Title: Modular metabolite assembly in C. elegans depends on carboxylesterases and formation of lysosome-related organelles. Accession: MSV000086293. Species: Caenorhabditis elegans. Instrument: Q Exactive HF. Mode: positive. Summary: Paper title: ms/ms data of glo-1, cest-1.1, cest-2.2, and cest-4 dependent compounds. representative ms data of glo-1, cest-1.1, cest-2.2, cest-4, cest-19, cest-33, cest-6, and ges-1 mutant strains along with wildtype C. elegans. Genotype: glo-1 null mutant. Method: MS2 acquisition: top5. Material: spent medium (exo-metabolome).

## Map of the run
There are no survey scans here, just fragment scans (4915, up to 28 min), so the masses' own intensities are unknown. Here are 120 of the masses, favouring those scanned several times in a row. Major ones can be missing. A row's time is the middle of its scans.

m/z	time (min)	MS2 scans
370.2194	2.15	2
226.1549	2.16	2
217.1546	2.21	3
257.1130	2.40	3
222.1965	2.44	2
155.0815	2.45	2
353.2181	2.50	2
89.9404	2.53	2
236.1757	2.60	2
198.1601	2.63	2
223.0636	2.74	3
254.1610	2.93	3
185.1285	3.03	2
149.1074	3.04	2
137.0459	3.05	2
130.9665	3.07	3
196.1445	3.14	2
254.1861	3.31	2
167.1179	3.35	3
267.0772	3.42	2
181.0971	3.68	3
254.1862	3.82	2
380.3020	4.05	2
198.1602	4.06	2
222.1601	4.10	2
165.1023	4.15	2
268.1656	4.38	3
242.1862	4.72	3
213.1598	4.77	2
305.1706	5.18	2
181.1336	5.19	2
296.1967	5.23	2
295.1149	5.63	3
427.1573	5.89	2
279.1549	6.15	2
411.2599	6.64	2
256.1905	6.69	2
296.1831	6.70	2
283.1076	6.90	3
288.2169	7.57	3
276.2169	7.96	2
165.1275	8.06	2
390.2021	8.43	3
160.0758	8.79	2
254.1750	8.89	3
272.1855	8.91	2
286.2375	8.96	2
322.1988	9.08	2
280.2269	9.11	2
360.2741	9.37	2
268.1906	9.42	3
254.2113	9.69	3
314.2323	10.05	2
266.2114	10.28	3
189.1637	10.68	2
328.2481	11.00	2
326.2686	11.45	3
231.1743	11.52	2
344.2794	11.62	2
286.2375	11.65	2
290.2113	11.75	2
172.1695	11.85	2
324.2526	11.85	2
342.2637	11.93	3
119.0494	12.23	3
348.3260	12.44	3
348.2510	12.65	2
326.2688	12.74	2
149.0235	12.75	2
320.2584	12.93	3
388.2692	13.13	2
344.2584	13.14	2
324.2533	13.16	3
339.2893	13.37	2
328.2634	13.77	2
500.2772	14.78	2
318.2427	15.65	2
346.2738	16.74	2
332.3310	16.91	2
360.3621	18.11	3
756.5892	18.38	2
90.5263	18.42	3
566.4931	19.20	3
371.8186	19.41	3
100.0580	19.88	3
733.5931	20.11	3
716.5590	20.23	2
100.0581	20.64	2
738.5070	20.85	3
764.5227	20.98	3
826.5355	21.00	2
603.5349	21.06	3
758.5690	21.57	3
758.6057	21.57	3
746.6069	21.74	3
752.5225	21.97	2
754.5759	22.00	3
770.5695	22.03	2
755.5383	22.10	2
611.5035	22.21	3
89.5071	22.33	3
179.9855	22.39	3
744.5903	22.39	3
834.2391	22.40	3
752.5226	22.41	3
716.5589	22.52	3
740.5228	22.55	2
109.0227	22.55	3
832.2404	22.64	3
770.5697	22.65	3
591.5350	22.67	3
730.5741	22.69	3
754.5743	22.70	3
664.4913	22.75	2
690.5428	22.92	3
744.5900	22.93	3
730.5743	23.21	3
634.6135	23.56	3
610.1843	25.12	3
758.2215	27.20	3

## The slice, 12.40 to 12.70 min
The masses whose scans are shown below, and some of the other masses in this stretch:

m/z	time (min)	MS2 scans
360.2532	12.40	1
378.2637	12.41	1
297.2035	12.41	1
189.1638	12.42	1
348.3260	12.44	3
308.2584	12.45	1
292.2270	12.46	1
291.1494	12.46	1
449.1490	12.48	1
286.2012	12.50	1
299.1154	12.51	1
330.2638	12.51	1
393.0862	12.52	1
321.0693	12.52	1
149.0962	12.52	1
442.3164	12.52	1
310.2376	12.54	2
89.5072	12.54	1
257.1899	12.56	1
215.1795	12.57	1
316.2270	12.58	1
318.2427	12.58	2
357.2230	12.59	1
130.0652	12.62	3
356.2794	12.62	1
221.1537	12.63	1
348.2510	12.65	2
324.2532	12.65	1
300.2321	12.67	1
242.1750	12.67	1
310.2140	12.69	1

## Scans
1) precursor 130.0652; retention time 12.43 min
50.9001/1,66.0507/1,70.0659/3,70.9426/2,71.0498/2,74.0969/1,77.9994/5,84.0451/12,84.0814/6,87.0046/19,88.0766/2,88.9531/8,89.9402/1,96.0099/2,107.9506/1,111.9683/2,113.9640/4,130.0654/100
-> Best ion formula, uncertain: C9H8N+. The call may need more than this one scan.

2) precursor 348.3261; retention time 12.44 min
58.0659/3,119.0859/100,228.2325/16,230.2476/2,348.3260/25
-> Composition C23H42NO+; not identified further.
Peak assignments: m/z 348.3260 C23H42NO+ (precursor); m/z 228.2325 C14H30NO+; m/z 119.0859 C9H11+

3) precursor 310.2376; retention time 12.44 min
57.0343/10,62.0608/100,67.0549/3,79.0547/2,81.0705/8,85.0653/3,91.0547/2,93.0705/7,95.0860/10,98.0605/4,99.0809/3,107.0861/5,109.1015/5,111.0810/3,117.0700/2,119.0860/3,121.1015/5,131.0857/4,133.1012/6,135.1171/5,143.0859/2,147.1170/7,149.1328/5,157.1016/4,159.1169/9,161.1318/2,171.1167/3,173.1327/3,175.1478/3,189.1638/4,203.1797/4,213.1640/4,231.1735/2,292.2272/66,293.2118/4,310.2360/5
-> Composition C18H32NO3+; not identified further.
Peak assignments: m/z 310.2360 C18H32NO3+ (precursor); m/z 293.2118 C18H29O3+ loss of NH3; m/z 213.1640 C16H21+; m/z 189.1638 C14H21+; m/z 159.1169 C12H15+; m/z 149.1328 C11H17+; m/z 147.1170 C11H15+; m/z 135.1171 C10H15+; m/z 133.1012 C10H13+; m/z 131.0857 C10H11+; m/z 121.1015 C9H13+; m/z 109.1015 C8H13+; m/z 107.0861 C8H11+; m/z 98.0605 C5H8NO+; m/z 95.0860 C7H11+; m/z 93.0705 C7H9+; m/z 81.0705 C6H9+; m/z 62.0608 C2H8NO+; m/z 57.0343 C3H5O+

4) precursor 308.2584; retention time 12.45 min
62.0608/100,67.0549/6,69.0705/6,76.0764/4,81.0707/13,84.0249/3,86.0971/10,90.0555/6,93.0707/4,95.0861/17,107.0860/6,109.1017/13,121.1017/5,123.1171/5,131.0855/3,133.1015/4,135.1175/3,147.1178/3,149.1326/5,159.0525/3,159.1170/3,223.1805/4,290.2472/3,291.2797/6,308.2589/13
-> N-acylethanolamine; NAE 17:3; C19H33NO2; [M+H]+.
Peak assignments: m/z 308.2589 C19H34NO2+ (precursor); m/z 149.1326 C11H17+; m/z 133.1015 C10H13+; m/z 123.1171 C9H15+; m/z 121.1017 C9H13+; m/z 109.1017 C8H13+; m/z 107.0860 C8H11+; m/z 95.0861 C7H11+; m/z 90.0555 C3H8NO2+; m/z 81.0707 C6H9+; m/z 69.0705 C5H9+; m/z 67.0549 C5H7+; m/z 62.0608 C2H8NO+

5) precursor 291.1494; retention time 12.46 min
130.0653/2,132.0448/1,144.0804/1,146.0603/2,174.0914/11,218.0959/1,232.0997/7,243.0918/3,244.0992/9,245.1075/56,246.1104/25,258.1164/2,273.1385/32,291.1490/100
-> C19H19N2O+; most likely C19H18N2O as [M+H]+. No structure assigned.
Ranked candidates for C19H18N2O [M+H]+: OCCCc1c(-c2c[nH]c3ccccc23)[nH]c2ccccc12 (in silico), p=0.09; (7-ethyl-1H-indol-3-yl)-(1H-indol-3-yl)methanol, CCc1cccc2c(C(O)c3c[nH]c4ccccc34)c[nH]c12, p=0.03; something else, p=0.88
Peak assignments: m/z 291.1490 C19H19N2O+ (precursor); m/z 245.1075 C17H13N2+ loss of C2H6O; m/z 243.0918 C17H11N2+; m/z 232.0997 C16H12N2+•; m/z 174.0914 C11H12NO+; m/z 130.0653 C9H8N+

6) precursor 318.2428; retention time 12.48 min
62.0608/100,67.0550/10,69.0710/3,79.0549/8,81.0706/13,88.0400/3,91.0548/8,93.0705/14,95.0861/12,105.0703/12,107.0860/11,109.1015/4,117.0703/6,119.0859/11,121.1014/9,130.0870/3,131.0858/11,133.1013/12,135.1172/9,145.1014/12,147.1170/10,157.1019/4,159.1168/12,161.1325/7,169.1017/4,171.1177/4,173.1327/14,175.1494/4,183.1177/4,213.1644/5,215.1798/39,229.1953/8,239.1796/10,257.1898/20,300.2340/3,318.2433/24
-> NAE 18:5, C20H31NO2, [M+H]+; N-acylethanolamine by its class-specific fragments.
Peak assignments: m/z 318.2433 C20H32NO2+ (precursor); m/z 239.1796 C18H23+; m/z 229.1953 C17H25+ loss of C3H7NO2; m/z 215.1798 C16H23+; m/z 213.1644 C16H21+; m/z 175.1494 C13H19+; m/z 173.1327 C13H17+; m/z 171.1177 C13H15+; m/z 169.1017 C13H13+; m/z 161.1325 C12H17+; m/z 159.1168 C12H15+; m/z 147.1170 C11H15+; m/z 145.1014 C11H13+; m/z 135.1172 C10H15+; m/z 133.1013 C10H13+; m/z 131.0858 C10H11+; m/z 121.1014 C9H13+; m/z 119.0859 C9H11+; m/z 117.0703 C9H9+; m/z 109.1015 C8H13+; m/z 107.0860 C8H11+; m/z 105.0703 C8H9+; m/z 95.0861 C7H11+; m/z 93.0705 C7H9+; m/z 91.0548 C7H7+; m/z 81.0706 C6H9+; m/z 79.0549 C6H7+; m/z 67.0550 C5H7+; m/z 62.0608 C2H8NO+

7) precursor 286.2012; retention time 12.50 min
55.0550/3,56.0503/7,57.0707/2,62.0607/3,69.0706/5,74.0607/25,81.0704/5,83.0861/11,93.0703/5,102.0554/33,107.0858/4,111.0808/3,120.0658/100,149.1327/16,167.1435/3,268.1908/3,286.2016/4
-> Composition C15H28NO4+; not identified further.
Peak assignments: m/z 286.2016 C15H28NO4+ (precursor); m/z 149.1327 C11H17+; m/z 120.0658 C4H10NO3+; m/z 102.0554 C4H8NO2+; m/z 93.0703 C7H9+; m/z 83.0861 C6H11+; m/z 81.0704 C6H9+; m/z 74.0607 C3H8NO+; m/z 69.0706 C5H9+; m/z 56.0503 C3H6N+

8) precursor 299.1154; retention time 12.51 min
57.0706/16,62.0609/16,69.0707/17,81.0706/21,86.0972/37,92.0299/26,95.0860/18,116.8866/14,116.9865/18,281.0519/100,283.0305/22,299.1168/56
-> Low-mass fragments fit 95.0860 C7H11+, 86.0972 C5H12N+, 81.0706 C6H9+, 57.0706 C4H9+. Possible markers: 86.0972 (leucine or isoleucine immonium).

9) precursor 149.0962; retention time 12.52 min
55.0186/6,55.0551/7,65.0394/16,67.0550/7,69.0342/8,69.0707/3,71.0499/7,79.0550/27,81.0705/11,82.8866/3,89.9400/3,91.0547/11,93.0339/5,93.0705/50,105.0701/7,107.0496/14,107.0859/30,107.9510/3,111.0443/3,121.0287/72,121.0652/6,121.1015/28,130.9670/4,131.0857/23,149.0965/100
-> Composition C10H13O+; not identified further. Possibly formed in the source.
Peak assignments: m/z 149.0965 C10H13O+ (precursor); m/z 131.0857 C10H11+ loss of H2O; m/z 121.1015 C9H13+ loss of CO; m/z 121.0652 C8H9O+ loss of C2H4; m/z 107.0859 C8H11+ loss of C2H2O; m/z 107.0496 C7H7O+ loss of C3H6; m/z 105.0701 C8H9+ loss of C2H4O; m/z 93.0705 C7H9+ loss of C3H4O; m/z 93.0339 C6H5O+ loss of C4H8; m/z 91.0547 C7H7+ loss of C3H6O; m/z 81.0705 C6H9+ loss of C4H4O; m/z 79.0550 C6H7+ loss of C4H6O; m/z 71.0499 C4H7O+ loss of C6H6; m/z 69.0707 C5H9+ loss of C5H4O; m/z 69.0342 C4H5O+ loss of C6H8; m/z 67.0550 C5H7+ loss of C5H6O; m/z 65.0394 C5H5+ loss of C5H8O; m/z 55.0551 C4H7+ loss of C6H6O; m/z 55.0186 C3H3O+ loss of C7H10

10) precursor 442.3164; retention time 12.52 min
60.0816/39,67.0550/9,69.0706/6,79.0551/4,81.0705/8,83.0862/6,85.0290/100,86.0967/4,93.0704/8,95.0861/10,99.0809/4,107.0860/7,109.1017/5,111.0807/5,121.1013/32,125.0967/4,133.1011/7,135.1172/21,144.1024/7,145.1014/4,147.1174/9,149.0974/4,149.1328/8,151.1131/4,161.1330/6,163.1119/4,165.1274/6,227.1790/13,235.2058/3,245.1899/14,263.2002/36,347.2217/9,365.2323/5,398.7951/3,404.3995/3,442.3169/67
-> Level 3: CAR 17:2;O2 | C24H43NO6 | [M+H]+.
Peak assignments: m/z 442.3169 C24H44NO6+ (precursor); m/z 165.1274 C11H17O+; m/z 161.1330 C12H17+; m/z 151.1131 C10H15O+; m/z 149.1328 C11H17+; m/z 147.1174 C11H15+; m/z 145.1014 C11H13+; m/z 144.1024 C7H14NO2+; m/z 135.1172 C10H15+; m/z 133.1011 C10H13+; m/z 125.0967 C8H13O+; m/z 121.1013 C9H13+; m/z 111.0807 C7H11O+; m/z 109.1017 C8H13+; m/z 107.0860 C8H11+; m/z 95.0861 C7H11+; m/z 93.0704 C7H9+; m/z 85.0290 C4H5O2+; m/z 83.0862 C6H11+; m/z 81.0705 C6H9+; m/z 79.0551 C6H7+; m/z 69.0706 C5H9+; m/z 67.0550 C5H7+; m/z 60.0816 C3H10N+

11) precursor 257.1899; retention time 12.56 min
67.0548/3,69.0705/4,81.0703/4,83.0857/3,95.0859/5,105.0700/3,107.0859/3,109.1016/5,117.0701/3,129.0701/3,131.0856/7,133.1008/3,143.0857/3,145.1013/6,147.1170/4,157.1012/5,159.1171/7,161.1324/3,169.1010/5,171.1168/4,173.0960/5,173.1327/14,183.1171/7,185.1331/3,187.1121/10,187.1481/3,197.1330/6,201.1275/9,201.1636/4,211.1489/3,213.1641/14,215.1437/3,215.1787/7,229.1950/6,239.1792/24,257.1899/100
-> Composition C18H25O+; not identified further.
Peak assignments: m/z 257.1899 C18H25O+ (precursor); m/z 215.1437 C15H19O+ loss of C3H6; m/z 213.1641 C16H21+ loss of C2H4O; m/z 211.1489 C16H19+ loss of C2H6O; m/z 201.1275 C14H17O+ loss of C4H8; m/z 197.1330 C15H17+ loss of C3H8O; m/z 187.1481 C14H19+ loss of C4H6O; m/z 187.1121 C13H15O+ loss of C5H10; m/z 185.1331 C14H17+ loss of C4H8O; m/z 183.1171 C14H15+ loss of C4H10O; m/z 173.1327 C13H17+ loss of C5H8O; m/z 173.0960 C12H13O+ loss of C6H12; m/z 171.1168 C13H15+ loss of C5H10O; m/z 169.1010 C13H13+ loss of C5H12O; m/z 161.1324 C12H17+ loss of C6H8O; m/z 159.1171 C12H15+ loss of C6H10O; m/z 157.1012 C12H13+; m/z 147.1170 C11H15+; m/z 145.1013 C11H13+; m/z 143.0857 C11H11+; m/z 133.1008 C10H13+; m/z 131.0856 C10H11+; m/z 129.0701 C10H9+; m/z 117.0701 C9H9+; m/z 109.1016 C8H13+; m/z 107.0859 C8H11+; m/z 105.0700 C8H9+; m/z 95.0859 C7H11+; m/z 83.0857 C6H11+; m/z 81.0703 C6H9+; m/z 69.0705 C5H9+; m/z 67.0548 C5H7+

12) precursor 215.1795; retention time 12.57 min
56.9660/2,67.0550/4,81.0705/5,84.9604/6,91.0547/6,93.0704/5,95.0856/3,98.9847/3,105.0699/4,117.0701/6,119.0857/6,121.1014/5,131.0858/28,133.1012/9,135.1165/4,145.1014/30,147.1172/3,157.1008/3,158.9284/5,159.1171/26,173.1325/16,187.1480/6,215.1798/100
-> Composition C16H23+; not identified further.
Peak assignments: m/z 215.1798 C16H23+ (precursor); m/z 187.1480 C14H19+ loss of C2H4; m/z 173.1325 C13H17+ loss of C3H6; m/z 159.1171 C12H15+ loss of C4H8; m/z 147.1172 C11H15+ loss of C5H8; m/z 145.1014 C11H13+ loss of C5H10; m/z 135.1165 C10H15+ loss of C6H8; m/z 133.1012 C10H13+ loss of C6H10; m/z 131.0858 C10H11+ loss of C6H12; m/z 121.1014 C9H13+ loss of C7H10; m/z 119.0857 C9H11+ loss of C7H12; m/z 117.0701 C9H9+ loss of C7H14; m/z 105.0699 C8H9+; m/z 95.0856 C7H11+; m/z 93.0704 C7H9+; m/z 91.0547 C7H7+; m/z 81.0705 C6H9+; m/z 67.0550 C5H7+

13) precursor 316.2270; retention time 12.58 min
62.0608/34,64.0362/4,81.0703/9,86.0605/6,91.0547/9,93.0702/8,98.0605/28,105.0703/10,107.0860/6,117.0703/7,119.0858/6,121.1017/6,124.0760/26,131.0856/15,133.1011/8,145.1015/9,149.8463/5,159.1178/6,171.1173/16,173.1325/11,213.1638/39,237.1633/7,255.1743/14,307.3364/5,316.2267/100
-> Composition C20H30NO2+; not identified further.
Peak assignments: m/z 316.2267 C20H30NO2+ (precursor); m/z 213.1638 C16H21+; m/z 173.1325 C13H17+; m/z 171.1173 C13H15+; m/z 159.1178 C12H15+; m/z 145.1015 C11H13+; m/z 133.1011 C10H13+; m/z 131.0856 C10H11+; m/z 124.0760 C7H10NO+; m/z 121.1017 C9H13+; m/z 119.0858 C9H11+; m/z 117.0703 C9H9+; m/z 107.0860 C8H11+; m/z 105.0703 C8H9+; m/z 98.0605 C5H8NO+; m/z 93.0702 C7H9+; m/z 91.0547 C7H7+; m/z 86.0605 C4H8NO+; m/z 81.0703 C6H9+; m/z 62.0608 C2H8NO+

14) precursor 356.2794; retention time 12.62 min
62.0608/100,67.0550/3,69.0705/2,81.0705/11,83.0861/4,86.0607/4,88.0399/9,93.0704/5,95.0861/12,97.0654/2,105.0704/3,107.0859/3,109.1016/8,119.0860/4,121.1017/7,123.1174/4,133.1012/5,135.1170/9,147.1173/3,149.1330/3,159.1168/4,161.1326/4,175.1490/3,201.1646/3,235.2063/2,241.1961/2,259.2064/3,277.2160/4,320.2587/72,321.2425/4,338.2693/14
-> Tentatively the lipid NAE 18:2;O2 (C20H37NO4, [M+H]+).
Peak assignments: m/z 161.1326 C12H17+; m/z 135.1170 C10H15+; m/z 133.1012 C10H13+; m/z 123.1174 C9H15+; m/z 121.1017 C9H13+; m/z 109.1016 C8H13+; m/z 95.0861 C7H11+; m/z 93.0704 C7H9+; m/z 88.0399 C3H6NO2+; m/z 86.0607 C4H8NO+; m/z 81.0705 C6H9+; m/z 62.0608 C2H8NO+

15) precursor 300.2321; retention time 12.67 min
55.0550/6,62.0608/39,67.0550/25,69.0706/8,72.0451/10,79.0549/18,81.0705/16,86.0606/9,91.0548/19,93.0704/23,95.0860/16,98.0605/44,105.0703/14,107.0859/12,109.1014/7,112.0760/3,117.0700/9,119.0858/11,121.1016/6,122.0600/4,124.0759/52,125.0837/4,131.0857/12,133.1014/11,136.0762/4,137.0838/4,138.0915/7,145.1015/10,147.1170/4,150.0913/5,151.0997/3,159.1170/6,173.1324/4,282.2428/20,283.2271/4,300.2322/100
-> Composition C20H30NO+; not identified further.
Peak assignments: m/z 300.2322 C20H30NO+ (precursor); m/z 173.1324 C13H17+; m/z 159.1170 C12H15+; m/z 150.0913 C9H12NO+; m/z 147.1170 C11H15+; m/z 145.1015 C11H13+; m/z 138.0915 C8H12NO+; m/z 136.0762 C8H10NO+; m/z 133.1014 C10H13+; m/z 131.0857 C10H11+; m/z 124.0759 C7H10NO+; m/z 122.0600 C7H8NO+; m/z 121.1016 C9H13+; m/z 119.0858 C9H11+; m/z 117.0700 C9H9+; m/z 112.0760 C6H10NO+; m/z 109.1014 C8H13+; m/z 107.0859 C8H11+; m/z 105.0703 C8H9+; m/z 98.0605 C5H8NO+; m/z 95.0860 C7H11+; m/z 93.0704 C7H9+; m/z 91.0548 C7H7+; m/z 86.0606 C4H8NO+; m/z 81.0705 C6H9+; m/z 79.0549 C6H7+; m/z 72.0451 C3H6NO+; m/z 69.0706 C5H9+; m/z 67.0550 C5H7+; m/z 62.0608 C2H8NO+; m/z 55.0550 C4H7+

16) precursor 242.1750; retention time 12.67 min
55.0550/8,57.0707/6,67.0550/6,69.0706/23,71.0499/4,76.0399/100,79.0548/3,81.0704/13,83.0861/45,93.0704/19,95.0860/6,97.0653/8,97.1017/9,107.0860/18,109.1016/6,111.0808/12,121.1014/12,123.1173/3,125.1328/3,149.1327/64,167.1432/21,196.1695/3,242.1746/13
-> Composition C13H24NO3+; not identified further.
Peak assignments: m/z 242.1746 C13H24NO3+ (precursor); m/z 167.1432 C11H19O+ loss of C2H5NO2; m/z 149.1327 C11H17+ loss of C2H7NO3; m/z 121.1014 C9H13+; m/z 111.0808 C7H11O+; m/z 109.1016 C8H13+; m/z 107.0860 C8H11+; m/z 97.1017 C7H13+; m/z 97.0653 C6H9O+; m/z 95.0860 C7H11+; m/z 93.0704 C7H9+; m/z 83.0861 C6H11+; m/z 81.0704 C6H9+; m/z 76.0399 C2H6NO2+; m/z 69.0706 C5H9+; m/z 67.0550 C5H7+; m/z 57.0707 C4H9+; m/z 55.0550 C4H7+

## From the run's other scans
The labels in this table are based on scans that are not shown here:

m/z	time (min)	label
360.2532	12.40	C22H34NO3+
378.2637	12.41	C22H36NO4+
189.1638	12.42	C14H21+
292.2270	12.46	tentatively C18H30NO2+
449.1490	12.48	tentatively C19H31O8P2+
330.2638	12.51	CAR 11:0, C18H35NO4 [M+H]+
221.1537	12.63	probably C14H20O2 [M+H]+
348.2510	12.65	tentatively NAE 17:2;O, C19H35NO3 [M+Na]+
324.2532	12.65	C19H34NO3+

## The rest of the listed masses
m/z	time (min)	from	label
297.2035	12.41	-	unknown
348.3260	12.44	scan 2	C23H42NO+
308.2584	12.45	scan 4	NAE 17:3, C19H33NO2 [M+H]+
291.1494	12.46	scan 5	probably C19H18N2O [M+H]+
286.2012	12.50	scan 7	C15H28NO4+
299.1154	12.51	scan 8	unknown
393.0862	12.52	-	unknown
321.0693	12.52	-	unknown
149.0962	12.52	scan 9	C10H13O+
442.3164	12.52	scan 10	CAR 17:2;O2, C24H43NO6 [M+H]+
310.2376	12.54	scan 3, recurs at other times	C18H32NO3+ (perhaps background, or a peak's tail)
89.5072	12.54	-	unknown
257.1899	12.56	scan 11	C18H25O+
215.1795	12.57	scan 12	C16H23+
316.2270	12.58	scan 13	C20H30NO2+
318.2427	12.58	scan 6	NAE 18:5, C20H31NO2 [M+H]+
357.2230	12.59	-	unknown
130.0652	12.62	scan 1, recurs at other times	tentatively C9H8N+ (perhaps background, or a peak's tail)
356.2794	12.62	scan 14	tentatively NAE 18:2;O2, C20H37NO4 [M+H]+
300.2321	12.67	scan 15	C20H30NO+
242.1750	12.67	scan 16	C13H24NO3+
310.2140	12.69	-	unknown